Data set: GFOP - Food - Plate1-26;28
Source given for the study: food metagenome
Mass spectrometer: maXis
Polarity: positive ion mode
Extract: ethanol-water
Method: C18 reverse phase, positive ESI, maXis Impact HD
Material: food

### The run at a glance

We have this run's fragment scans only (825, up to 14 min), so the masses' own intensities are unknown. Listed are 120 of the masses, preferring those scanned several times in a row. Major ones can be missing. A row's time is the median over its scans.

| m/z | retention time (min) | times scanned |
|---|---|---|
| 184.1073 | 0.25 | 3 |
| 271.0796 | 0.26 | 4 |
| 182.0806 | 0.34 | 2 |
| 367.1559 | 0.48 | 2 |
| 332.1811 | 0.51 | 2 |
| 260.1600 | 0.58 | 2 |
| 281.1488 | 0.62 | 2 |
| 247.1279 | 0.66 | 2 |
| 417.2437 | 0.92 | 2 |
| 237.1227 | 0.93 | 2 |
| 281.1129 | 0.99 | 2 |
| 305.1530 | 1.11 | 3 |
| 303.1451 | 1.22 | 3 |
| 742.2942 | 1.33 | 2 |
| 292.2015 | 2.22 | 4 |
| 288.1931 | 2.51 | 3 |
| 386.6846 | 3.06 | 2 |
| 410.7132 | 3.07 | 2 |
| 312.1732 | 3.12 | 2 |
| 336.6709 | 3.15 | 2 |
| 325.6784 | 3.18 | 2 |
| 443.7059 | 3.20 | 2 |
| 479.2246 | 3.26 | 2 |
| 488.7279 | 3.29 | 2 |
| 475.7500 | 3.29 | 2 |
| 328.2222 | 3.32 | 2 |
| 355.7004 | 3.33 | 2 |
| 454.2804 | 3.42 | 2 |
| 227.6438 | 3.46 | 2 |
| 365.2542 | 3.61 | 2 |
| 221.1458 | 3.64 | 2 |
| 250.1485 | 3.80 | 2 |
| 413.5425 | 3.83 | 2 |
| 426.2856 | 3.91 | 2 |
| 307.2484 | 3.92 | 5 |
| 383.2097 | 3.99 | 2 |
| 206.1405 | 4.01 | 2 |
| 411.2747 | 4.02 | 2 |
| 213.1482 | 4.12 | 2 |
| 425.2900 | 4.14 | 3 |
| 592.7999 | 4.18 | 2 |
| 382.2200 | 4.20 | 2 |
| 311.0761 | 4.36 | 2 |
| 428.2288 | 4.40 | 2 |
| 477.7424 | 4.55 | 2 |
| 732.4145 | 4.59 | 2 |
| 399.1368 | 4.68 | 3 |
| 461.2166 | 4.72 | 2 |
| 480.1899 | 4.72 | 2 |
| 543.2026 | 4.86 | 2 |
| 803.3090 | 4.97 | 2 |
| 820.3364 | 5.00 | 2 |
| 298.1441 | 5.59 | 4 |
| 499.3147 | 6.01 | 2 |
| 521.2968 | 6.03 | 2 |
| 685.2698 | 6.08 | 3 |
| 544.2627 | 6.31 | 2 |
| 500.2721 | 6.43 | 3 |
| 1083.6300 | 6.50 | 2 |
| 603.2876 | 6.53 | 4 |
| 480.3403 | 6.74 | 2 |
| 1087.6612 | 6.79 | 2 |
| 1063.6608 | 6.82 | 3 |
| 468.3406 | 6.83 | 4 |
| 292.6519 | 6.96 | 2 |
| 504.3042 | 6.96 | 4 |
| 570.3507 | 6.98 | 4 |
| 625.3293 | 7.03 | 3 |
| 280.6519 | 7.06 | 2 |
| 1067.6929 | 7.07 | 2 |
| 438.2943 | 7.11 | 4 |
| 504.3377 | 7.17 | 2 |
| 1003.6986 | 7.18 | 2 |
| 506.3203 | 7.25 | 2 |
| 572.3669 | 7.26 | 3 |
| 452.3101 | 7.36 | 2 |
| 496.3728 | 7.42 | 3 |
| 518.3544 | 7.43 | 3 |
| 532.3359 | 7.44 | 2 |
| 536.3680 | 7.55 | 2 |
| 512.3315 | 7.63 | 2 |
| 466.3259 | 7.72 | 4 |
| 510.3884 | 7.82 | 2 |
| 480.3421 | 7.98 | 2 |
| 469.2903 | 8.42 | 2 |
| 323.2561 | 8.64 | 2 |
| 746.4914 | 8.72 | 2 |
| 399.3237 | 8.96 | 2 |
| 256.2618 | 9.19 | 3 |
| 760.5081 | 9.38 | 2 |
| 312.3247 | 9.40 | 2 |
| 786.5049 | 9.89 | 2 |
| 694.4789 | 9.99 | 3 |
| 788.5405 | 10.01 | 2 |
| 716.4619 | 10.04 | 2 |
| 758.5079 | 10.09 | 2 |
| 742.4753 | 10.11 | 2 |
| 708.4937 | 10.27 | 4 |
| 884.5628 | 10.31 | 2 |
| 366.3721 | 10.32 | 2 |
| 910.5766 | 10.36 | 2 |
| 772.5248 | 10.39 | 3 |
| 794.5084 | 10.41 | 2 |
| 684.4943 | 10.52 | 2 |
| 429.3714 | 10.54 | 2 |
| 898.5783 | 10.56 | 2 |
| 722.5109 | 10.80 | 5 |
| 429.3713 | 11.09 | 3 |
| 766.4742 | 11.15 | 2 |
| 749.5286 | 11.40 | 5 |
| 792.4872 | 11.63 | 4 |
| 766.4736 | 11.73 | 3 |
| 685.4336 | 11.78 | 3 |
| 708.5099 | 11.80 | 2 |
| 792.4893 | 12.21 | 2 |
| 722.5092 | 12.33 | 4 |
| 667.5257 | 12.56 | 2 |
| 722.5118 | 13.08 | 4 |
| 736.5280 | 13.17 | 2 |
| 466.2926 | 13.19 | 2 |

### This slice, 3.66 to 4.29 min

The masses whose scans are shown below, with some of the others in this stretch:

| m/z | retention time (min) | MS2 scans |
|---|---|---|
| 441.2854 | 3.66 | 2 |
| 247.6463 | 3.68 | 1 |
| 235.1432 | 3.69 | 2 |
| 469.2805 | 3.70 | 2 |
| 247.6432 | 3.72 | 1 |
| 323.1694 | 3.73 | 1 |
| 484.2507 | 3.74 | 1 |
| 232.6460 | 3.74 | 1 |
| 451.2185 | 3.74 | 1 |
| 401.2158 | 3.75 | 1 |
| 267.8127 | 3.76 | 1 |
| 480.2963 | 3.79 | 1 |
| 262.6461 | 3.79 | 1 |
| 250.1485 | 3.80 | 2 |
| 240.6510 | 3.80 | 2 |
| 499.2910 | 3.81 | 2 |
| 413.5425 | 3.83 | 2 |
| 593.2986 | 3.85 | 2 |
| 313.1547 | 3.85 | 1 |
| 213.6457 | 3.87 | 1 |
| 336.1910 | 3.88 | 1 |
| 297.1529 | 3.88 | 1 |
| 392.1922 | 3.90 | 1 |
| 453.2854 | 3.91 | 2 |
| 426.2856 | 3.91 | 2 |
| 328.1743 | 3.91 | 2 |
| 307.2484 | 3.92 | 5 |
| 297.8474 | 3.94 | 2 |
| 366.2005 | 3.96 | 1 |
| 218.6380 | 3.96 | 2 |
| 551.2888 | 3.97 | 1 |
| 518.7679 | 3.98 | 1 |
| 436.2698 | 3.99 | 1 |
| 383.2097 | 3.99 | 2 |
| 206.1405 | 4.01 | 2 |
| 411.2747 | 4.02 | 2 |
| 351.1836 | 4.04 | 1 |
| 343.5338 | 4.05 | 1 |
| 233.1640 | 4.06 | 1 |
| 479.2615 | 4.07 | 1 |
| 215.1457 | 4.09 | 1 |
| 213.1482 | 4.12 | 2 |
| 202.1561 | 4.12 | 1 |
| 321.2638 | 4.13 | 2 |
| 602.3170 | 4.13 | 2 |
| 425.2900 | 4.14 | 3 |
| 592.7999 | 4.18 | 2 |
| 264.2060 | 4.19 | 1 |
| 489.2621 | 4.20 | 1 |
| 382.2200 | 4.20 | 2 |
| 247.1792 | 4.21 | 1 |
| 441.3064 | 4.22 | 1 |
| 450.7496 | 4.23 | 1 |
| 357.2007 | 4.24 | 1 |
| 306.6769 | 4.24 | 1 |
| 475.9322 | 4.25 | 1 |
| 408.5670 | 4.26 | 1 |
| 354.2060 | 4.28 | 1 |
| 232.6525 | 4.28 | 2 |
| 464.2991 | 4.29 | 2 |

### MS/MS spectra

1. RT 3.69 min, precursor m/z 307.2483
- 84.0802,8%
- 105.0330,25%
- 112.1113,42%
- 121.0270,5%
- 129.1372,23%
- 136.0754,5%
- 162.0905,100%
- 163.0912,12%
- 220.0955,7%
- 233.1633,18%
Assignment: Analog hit: FA 8:2;O amide of spermine | [M+H-H2O]+ | delta -16.0313 | -CH4. That gives C17H31N4O+. The formula is firmer than the structure.
Annotated peaks:
233.1633: C14H21N2O+
162.0905: C10H12NO+
136.0754: C8H10NO+
129.1372: C7H17N2+
112.1113: C7H14N+
105.0330: C7H5O+
84.0802: C5H10N+

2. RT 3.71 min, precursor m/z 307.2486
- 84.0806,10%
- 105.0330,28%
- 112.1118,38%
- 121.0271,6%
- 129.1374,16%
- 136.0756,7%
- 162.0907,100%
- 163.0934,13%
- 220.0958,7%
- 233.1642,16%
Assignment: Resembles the [M+H-H2O]+ spectrum of FA 8:2;O amide of spermine (m/z 323.2805); the precursor differs by -CH4. That gives C17H31N4O+. The formula is firmer than the structure.
Annotated peaks:
233.1642: C14H21N2O+
162.0907: C10H12NO+
136.0756: C8H10NO+
129.1374: C7H17N2+
112.1118: C7H14N+
105.0330: C7H5O+
84.0806: C5H10N+

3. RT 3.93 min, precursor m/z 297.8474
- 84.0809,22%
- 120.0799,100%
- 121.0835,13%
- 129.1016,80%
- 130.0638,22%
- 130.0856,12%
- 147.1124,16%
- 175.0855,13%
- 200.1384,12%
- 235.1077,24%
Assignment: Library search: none. No formula scored well. Low-mass fragments fit 84.0809 C5H10N+.

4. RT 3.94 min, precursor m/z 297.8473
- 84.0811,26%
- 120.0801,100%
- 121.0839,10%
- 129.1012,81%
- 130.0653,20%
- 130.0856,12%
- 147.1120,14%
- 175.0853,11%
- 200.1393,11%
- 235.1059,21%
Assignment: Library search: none. No formula scored well. Low-mass fragments fit 84.0811 C5H10N+.

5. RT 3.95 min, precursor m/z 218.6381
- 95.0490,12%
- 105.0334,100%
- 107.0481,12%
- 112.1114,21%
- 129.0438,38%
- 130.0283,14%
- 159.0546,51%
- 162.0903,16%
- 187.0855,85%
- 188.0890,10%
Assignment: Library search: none. No formula scored well.

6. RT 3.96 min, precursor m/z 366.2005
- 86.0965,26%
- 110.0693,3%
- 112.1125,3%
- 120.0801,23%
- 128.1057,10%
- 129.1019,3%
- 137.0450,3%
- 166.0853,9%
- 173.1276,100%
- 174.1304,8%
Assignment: [M+H]+ of C18H27N3O5; a weak lead is Ser-Leu-Phe, CC(C)CC(NC(=O)C(N)CO)C(=O)NC(Cc1ccccc1)C(=O)O or something close to it. Estimated probability 0.53. Class: Polypeptides.
Ranked candidates for C18H27N3O5 [M+H]+:
Ser-Leu-Phe, CC(C)CC(NC(=O)C(N)CO)C(=O)NC(Cc1ccccc1)C(=O)O 0.26
Ser-Ile-Phe, CCC(C)C(NC(=O)C(N)CO)C(=O)NC(Cc1ccccc1)C(=O)O 0.07
not listed 0.67
Annotated peaks:
173.1276: C8H17N2O2+
166.0853: C9H12NO2+
128.1057: C7H14NO+
120.0801: C8H10N+
86.0965: C5H12N+

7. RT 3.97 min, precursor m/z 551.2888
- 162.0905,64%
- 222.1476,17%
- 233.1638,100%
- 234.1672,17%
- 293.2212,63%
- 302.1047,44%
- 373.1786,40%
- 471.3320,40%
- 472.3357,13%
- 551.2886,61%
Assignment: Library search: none. No formula scored well. Precursor loses SO3 to 471.3320.

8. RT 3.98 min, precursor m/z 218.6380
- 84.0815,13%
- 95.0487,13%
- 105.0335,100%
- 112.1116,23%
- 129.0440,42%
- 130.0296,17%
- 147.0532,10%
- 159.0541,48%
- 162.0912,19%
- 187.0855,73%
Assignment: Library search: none. No formula scored well.

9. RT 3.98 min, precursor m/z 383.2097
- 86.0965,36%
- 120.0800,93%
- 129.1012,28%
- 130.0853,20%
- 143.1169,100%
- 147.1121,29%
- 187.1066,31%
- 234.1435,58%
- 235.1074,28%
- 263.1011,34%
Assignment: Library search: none. No formula scored well. Low-mass fragments fit 120.0800 C8H10N+, 86.0965 C5H12N+.

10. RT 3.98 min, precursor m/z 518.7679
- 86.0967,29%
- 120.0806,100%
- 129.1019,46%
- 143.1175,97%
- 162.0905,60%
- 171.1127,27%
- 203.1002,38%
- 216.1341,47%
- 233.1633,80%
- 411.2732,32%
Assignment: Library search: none. No formula scored well. Low-mass fragments fit 120.0806 C8H10N+, 86.0967 C5H12N+.

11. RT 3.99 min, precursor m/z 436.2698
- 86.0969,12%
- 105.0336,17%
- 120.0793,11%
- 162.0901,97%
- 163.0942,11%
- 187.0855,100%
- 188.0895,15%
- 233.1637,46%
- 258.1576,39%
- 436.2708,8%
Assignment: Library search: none. No formula scored well. Low-mass fragments fit 86.0969 C5H12N+.

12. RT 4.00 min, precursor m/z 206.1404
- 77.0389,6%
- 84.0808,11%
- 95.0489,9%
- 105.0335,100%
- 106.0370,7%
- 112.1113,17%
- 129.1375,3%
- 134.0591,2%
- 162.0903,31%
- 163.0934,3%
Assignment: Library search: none. No formula scored well. Low-mass fragments fit 112.1113 C7H14N+, 84.0808 C5H10N+.

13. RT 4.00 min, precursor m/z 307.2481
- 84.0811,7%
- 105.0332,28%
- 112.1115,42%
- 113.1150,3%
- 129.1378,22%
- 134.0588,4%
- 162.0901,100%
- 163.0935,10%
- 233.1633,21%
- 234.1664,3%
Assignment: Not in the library, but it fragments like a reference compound (Cc1ccc(C(=O)NCCCNCCCCNCCCN)cc1) offset by -14.0157 = -CH2. Likely C17H30N4O, observed as [M+H]+. Probably one CH2 fewer (demethylated form or lower homolog); the site is not known. The scaffold is a hypothesis.
Annotated peaks:
233.1633: C14H21N2O+
162.0901: C10H12NO+
134.0588: C8H8NO+
129.1378: C7H17N2+
112.1115: C7H14N+
105.0332: C7H5O+

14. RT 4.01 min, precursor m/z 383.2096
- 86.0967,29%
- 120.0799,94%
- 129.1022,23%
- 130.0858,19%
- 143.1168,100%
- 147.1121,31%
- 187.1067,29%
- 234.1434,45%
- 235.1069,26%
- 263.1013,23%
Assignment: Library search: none. No formula scored well. Low-mass fragments fit 129.1022 C6H13N2O+, 120.0799 C8H10N+, 86.0967 C5H12N+.

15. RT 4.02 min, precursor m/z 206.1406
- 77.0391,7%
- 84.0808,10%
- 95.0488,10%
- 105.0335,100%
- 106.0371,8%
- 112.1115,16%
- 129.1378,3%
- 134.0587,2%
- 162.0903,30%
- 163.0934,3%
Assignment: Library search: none. No formula scored well. Low-mass fragments fit 112.1115 C7H14N+, 84.0808 C5H10N+.

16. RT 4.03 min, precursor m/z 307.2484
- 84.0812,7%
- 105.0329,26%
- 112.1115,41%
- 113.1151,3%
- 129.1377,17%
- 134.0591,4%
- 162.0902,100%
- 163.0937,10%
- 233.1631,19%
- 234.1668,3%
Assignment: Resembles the [M+H]+ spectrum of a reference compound (Cc1ccc(C(=O)NCCCNCCCCNCCCN)cc1, m/z 321.2649); the precursor differs by -CH2. So [M+H]+ of C17H30N4O. Most simply one CH2 fewer (demethylated form or lower homolog), position undetermined. The link is tentative.
Annotated peaks:
233.1631: C14H21N2O+
162.0902: C10H12NO+
134.0591: C8H8NO+
129.1377: C7H17N2+
112.1115: C7H14N+
105.0329: C7H5O+

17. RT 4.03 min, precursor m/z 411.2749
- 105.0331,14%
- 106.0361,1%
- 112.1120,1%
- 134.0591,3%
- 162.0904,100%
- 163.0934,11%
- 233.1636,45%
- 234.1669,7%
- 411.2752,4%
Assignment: C24H35N4O2+; most likely C24H34N4O2 as [M+H]+. No structure assigned. Estimated probability 0.98. Class: Benzene and substituted derivatives.
Annotated peaks:
411.2752: C24H35N4O2+ (precursor)
233.1636: C14H21N2O+
162.0904: C10H12NO+
105.0331: C7H5O+

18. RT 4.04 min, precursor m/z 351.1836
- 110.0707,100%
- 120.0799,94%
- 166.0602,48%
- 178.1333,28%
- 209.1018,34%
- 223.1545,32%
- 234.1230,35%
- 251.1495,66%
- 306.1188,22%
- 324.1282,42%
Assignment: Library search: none. No formula scored well. Low-mass fragments fit 120.0799 C8H10N+.

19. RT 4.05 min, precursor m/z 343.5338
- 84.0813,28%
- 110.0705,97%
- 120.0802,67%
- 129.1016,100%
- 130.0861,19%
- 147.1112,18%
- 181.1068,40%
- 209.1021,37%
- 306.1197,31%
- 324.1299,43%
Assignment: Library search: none. No formula scored well. Low-mass fragments fit 130.0861 C6H12NO2+, 120.0802 C8H10N+, 84.0813 C5H10N+.

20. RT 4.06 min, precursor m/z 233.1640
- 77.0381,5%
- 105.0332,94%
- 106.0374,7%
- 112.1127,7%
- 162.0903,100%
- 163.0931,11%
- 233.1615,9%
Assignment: Tentatively N-(3-pyrrolidin-1-ylpropyl)benzamide, O=C(NCCCN1CCCC1)c1ccccc1 (C14H20N2O, [M+H]+). Estimated probability 0.61. Class: Benzene and substituted derivatives.
Ranked candidates for C14H20N2O [M+H]+:
N-(3-pyrrolidin-1-ylpropyl)benzamide, O=C(NCCCN1CCCC1)c1ccccc1 0.61
not listed 0.39
Annotated peaks:
233.1615: C14H21N2O+ (precursor)
162.0903: C10H12NO+
105.0332: C7H5O+
77.0381: C6H5+

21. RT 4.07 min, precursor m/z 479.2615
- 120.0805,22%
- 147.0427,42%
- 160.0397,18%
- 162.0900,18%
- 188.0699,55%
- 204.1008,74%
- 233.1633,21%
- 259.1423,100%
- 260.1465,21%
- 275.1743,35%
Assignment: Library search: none. No formula scored well. Low-mass fragments fit 120.0805 C8H10N+.

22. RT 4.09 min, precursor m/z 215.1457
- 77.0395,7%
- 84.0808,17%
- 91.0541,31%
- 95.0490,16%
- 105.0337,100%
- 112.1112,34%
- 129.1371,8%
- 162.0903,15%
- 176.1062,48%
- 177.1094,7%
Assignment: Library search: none. No formula scored well.

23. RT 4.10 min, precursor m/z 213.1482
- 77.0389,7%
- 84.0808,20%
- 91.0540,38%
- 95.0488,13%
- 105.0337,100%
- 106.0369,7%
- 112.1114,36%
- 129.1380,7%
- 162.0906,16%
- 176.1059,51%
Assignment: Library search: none. No formula scored well.

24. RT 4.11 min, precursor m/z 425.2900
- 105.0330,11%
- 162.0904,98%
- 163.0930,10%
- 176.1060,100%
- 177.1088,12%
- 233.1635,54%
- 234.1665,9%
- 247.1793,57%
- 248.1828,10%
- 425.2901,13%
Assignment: C25H37N4O2+; most likely C25H36N4O2 as [M+H]+. No structure assigned. Estimated probability 0.99. Class: Benzene and substituted derivatives.
Ranked candidates for C25H36N4O2 [M+H]+:
O=C(Cc1ccccc1)NCCCNCCCCNCCCNC(=O)c1ccccc1 (in silico) 0.13
not listed 0.87
Annotated peaks:
425.2901: C25H37N4O2+ (precursor)
247.1793: C15H23N2O+
233.1635: C14H21N2O+
176.1060: C11H14NO+
162.0904: C10H12NO+
105.0330: C7H5O+

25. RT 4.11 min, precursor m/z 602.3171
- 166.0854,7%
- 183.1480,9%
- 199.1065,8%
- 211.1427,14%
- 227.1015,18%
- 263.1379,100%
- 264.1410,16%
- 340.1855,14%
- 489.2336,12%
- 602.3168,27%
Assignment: C30H44N5O8+; most likely C30H43N5O8 as [M+H]+. No structure assigned. Estimated probability 0.97. Class: Carboxylic acids and derivatives.
Ranked candidates for C30H43N5O8 [M+H]+:
CCC(C)C(N)C(=O)N1CCCC1C(=O)NC(CCC(=O)O)C(=O)N1CCCC1C(=O)NC(Cc1ccccc1)C(=O)O (in silico) 0.12
CC(C)CC(N)C(=O)N1CCCC1C(=O)NC(CCC(=O)O)C(=O)N1CCCC1C(=O)NC(Cc1ccccc1)C(=O)O (in silico) 0.06
not listed 0.82
Annotated peaks:
602.3168: C30H44N5O8+ (precursor)
263.1379: C14H19N2O3+
227.1015: C10H15N2O4+
211.1427: C11H19N2O2+
199.1065: C9H15N2O3+
183.1480: C10H19N2O+
166.0854: C9H12NO2+

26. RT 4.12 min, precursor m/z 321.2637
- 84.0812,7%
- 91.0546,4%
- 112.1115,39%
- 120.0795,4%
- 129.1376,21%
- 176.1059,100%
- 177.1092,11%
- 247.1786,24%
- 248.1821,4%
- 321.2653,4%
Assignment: Tentatively NCCCNCCCCNCCCNC(=O)Cc1ccccc1 (C18H32N4O, [M+H]+). Estimated probability 0.69. Class: Benzene and substituted derivatives.
Ranked candidates for C18H32N4O [M+H]+:
NCCCNCCCCNCCCNC(=O)Cc1ccccc1 0.69
not listed 0.31
Annotated peaks:
321.2653: C18H33N4O+ (precursor)
247.1786: C15H23N2O+
176.1059: C11H14NO+
129.1376: C7H17N2+
112.1115: C7H14N+
84.0812: C5H10N+

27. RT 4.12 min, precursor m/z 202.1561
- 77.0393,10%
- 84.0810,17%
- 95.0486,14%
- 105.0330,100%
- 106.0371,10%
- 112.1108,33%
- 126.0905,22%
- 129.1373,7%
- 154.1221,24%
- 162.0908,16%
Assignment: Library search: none. No formula scored well. Low-mass fragments fit 112.1108 C7H14N+, 84.0810 C5H10N+.

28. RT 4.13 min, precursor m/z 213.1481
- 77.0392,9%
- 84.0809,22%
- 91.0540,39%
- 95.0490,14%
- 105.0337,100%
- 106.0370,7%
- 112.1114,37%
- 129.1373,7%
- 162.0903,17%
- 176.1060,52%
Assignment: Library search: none. No formula scored well.

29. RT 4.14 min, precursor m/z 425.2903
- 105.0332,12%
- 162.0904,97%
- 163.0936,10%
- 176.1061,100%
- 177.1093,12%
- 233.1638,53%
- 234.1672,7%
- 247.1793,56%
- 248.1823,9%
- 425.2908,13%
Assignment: C25H37N4O2+; most likely C25H36N4O2 as [M+H]+. No structure assigned. Estimated probability 0.99. Class: Benzene and substituted derivatives.
Ranked candidates for C25H36N4O2 [M+H]+:
O=C(Cc1ccccc1)NCCCNCCCCNCCCNC(=O)c1ccccc1 (in silico) 0.13
not listed 0.87
Annotated peaks:
425.2908: C25H37N4O2+ (precursor)
247.1793: C15H23N2O+
233.1638: C14H21N2O+
176.1061: C11H14NO+
162.0904: C10H12NO+
105.0332: C7H5O+

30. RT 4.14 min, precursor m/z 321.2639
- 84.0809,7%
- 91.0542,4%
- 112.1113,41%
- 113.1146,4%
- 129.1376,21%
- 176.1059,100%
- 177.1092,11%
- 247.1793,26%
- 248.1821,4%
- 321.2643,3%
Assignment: Tentatively NCCCNCCCCNCCCNC(=O)Cc1ccccc1 (C18H32N4O, [M+H]+). Estimated probability 0.69. Class: Benzene and substituted derivatives.
Ranked candidates for C18H32N4O [M+H]+:
NCCCNCCCCNCCCNC(=O)Cc1ccccc1 0.69
not listed 0.31
Annotated peaks:
321.2643: C18H33N4O+ (precursor)
247.1793: C15H23N2O+
176.1059: C11H14NO+
129.1376: C7H17N2+
112.1113: C7H14N+
91.0542: C7H7+
84.0809: C5H10N+

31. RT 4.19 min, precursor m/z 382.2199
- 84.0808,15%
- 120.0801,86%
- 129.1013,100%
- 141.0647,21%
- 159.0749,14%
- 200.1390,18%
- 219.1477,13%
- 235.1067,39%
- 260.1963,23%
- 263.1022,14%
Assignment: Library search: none. No formula scored well. Low-mass fragments fit 120.0801 C8H10N+, 84.0808 C5H10N+.

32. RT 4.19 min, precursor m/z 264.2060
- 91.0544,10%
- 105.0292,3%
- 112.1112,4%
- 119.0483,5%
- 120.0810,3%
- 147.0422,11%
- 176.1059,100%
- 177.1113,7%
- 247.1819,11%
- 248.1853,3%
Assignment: Tentative composition C15H26N3O+. Estimated probability 0.56.
Ranked candidates for C15H25N3O [M+H]+:
NCCCCNCCCNC(=O)Cc1ccccc1 (in silico) 0.11
Cc1ccccc1C(=O)NCCCNCCCCN (in silico) 0.03
not listed 0.86
Annotated peaks:
176.1059: C11H14NO+
119.0483: C8H7O+
112.1112: C7H14N+
91.0544: C7H7+

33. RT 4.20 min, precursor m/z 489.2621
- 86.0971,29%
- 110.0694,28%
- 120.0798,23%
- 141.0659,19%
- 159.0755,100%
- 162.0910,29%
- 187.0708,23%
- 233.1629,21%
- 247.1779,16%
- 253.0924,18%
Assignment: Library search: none. No formula scored well. Low-mass fragments fit 120.0798 C8H10N+, 86.0971 C5H12N+.

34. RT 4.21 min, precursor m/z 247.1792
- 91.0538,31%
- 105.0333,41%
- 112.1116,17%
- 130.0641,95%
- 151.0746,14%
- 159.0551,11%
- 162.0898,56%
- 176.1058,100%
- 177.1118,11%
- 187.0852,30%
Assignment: Tentative composition C15H23N2O+. May be an in-source fragment. Estimated probability 0.80.
Annotated peaks:
176.1058: C11H14NO+
162.0898: C10H12NO+
130.0641: C9H8N+
112.1116: C7H14N+
105.0333: C7H5O+
91.0538: C7H7+

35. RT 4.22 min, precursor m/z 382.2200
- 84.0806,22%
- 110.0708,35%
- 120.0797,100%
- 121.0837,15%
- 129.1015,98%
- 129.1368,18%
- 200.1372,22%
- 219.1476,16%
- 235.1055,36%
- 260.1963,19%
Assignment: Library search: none. No formula scored well. Low-mass fragments fit 129.1368 C7H17N2+, 120.0797 C8H10N+, 84.0806 C5H10N+.

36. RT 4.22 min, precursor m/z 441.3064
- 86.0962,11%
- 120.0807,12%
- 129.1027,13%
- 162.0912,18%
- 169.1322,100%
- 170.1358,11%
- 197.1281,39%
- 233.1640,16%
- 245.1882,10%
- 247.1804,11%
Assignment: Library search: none. Ranked ion formulas (unconfirmed): C27H41N2O3+ 0.09. Low-mass fragments fit 120.0807 C8H10N+, 86.0962 C5H12N+.

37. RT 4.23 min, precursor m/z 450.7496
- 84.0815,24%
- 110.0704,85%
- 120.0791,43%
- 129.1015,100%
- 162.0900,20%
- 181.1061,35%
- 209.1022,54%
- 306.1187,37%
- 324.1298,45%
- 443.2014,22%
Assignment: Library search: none. No formula scored well. Low-mass fragments fit 84.0815 C5H10N+.

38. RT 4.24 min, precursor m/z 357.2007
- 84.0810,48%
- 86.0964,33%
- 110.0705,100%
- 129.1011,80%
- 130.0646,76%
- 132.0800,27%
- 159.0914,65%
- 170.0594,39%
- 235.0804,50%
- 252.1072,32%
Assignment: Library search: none. Ranked ion formulas (unconfirmed): C17H29N2O6+ 0.15. Low-mass fragments fit 132.0800 C9H10N+, 130.0646 C9H8N+, 86.0964 C5H12N+, 84.0810 C5H10N+.

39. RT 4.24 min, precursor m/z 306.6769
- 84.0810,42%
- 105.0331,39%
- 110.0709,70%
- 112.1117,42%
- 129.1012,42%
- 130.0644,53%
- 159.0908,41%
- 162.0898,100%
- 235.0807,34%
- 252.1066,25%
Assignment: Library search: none. No formula scored well. Low-mass fragments fit 84.0810 C5H10N+.

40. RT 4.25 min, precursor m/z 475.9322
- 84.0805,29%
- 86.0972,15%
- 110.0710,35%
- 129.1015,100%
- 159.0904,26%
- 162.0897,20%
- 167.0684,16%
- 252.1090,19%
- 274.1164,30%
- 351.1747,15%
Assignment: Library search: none. No formula scored well. Low-mass fragments fit 86.0972 C5H12N+, 84.0805 C5H10N+.

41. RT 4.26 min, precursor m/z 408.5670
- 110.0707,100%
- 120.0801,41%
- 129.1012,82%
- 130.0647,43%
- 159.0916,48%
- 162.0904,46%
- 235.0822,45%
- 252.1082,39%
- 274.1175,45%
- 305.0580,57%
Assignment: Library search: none. No formula scored well. Low-mass fragments fit 130.0647 C9H8N+, 120.0801 C8H10N+.

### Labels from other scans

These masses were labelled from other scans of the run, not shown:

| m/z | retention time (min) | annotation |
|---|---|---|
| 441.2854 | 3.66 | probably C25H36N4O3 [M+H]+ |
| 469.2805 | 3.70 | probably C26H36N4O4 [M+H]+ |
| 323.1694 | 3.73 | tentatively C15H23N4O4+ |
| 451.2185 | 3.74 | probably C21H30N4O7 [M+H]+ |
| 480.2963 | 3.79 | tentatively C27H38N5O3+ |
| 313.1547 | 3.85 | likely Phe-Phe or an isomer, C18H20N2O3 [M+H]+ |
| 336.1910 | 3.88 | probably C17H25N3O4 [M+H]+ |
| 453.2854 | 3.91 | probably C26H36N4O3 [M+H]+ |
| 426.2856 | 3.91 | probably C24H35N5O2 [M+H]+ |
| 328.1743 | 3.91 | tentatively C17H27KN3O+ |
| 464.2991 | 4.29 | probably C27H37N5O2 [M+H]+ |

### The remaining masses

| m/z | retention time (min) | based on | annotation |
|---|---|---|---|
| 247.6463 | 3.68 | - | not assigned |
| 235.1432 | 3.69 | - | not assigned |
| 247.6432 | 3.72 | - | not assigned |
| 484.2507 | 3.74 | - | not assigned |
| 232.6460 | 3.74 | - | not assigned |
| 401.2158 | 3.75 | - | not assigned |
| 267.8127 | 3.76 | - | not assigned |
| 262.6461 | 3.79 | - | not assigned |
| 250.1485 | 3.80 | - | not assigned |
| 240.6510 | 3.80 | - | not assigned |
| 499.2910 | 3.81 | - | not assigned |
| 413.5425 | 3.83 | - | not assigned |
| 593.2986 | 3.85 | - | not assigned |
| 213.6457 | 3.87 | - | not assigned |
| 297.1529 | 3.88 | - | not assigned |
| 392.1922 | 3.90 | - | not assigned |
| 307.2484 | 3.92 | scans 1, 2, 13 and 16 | probably C17H30N4O [M+H]+ |
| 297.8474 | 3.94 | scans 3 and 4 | not assigned |
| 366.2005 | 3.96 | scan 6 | tentatively Ser-Leu-Phe or an isomer, C18H27N3O5 [M+H]+ |
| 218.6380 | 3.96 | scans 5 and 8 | not assigned |
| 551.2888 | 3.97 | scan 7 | not assigned |
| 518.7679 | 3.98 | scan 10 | not assigned |
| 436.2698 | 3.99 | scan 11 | not assigned |
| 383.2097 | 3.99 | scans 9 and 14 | not assigned |
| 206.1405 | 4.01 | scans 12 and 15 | not assigned |
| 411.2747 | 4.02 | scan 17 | probably C24H34N4O2 [M+H]+ |
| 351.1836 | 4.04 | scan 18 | not assigned |
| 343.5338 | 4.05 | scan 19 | not assigned |
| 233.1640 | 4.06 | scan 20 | tentatively N-(3-pyrrolidin-1-ylpropyl)benzamide, C14H20N2O [M+H]+ |
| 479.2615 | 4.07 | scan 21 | not assigned |
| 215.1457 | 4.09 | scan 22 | not assigned |
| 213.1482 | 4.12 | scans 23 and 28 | not assigned |
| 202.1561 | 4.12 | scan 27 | not assigned |
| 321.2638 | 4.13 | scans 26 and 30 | tentatively NCCCNCCCCNCCCNC(=O)Cc1ccccc1, C18H32N4O [M+H]+ |
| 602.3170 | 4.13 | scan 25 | probably C30H43N5O8 [M+H]+ |
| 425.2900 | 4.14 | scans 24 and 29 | probably C25H36N4O2 [M+H]+ |
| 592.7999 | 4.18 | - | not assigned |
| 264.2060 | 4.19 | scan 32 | tentatively C15H26N3O+ |
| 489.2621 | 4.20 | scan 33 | not assigned |
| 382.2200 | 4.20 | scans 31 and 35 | not assigned |
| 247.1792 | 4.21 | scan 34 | tentatively C15H23N2O+ |
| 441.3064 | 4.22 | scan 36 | not assigned |
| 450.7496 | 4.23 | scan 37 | not assigned |
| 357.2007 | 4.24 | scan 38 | not assigned |
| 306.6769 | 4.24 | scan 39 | not assigned |
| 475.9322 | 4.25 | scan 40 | not assigned |
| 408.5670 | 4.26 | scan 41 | not assigned |
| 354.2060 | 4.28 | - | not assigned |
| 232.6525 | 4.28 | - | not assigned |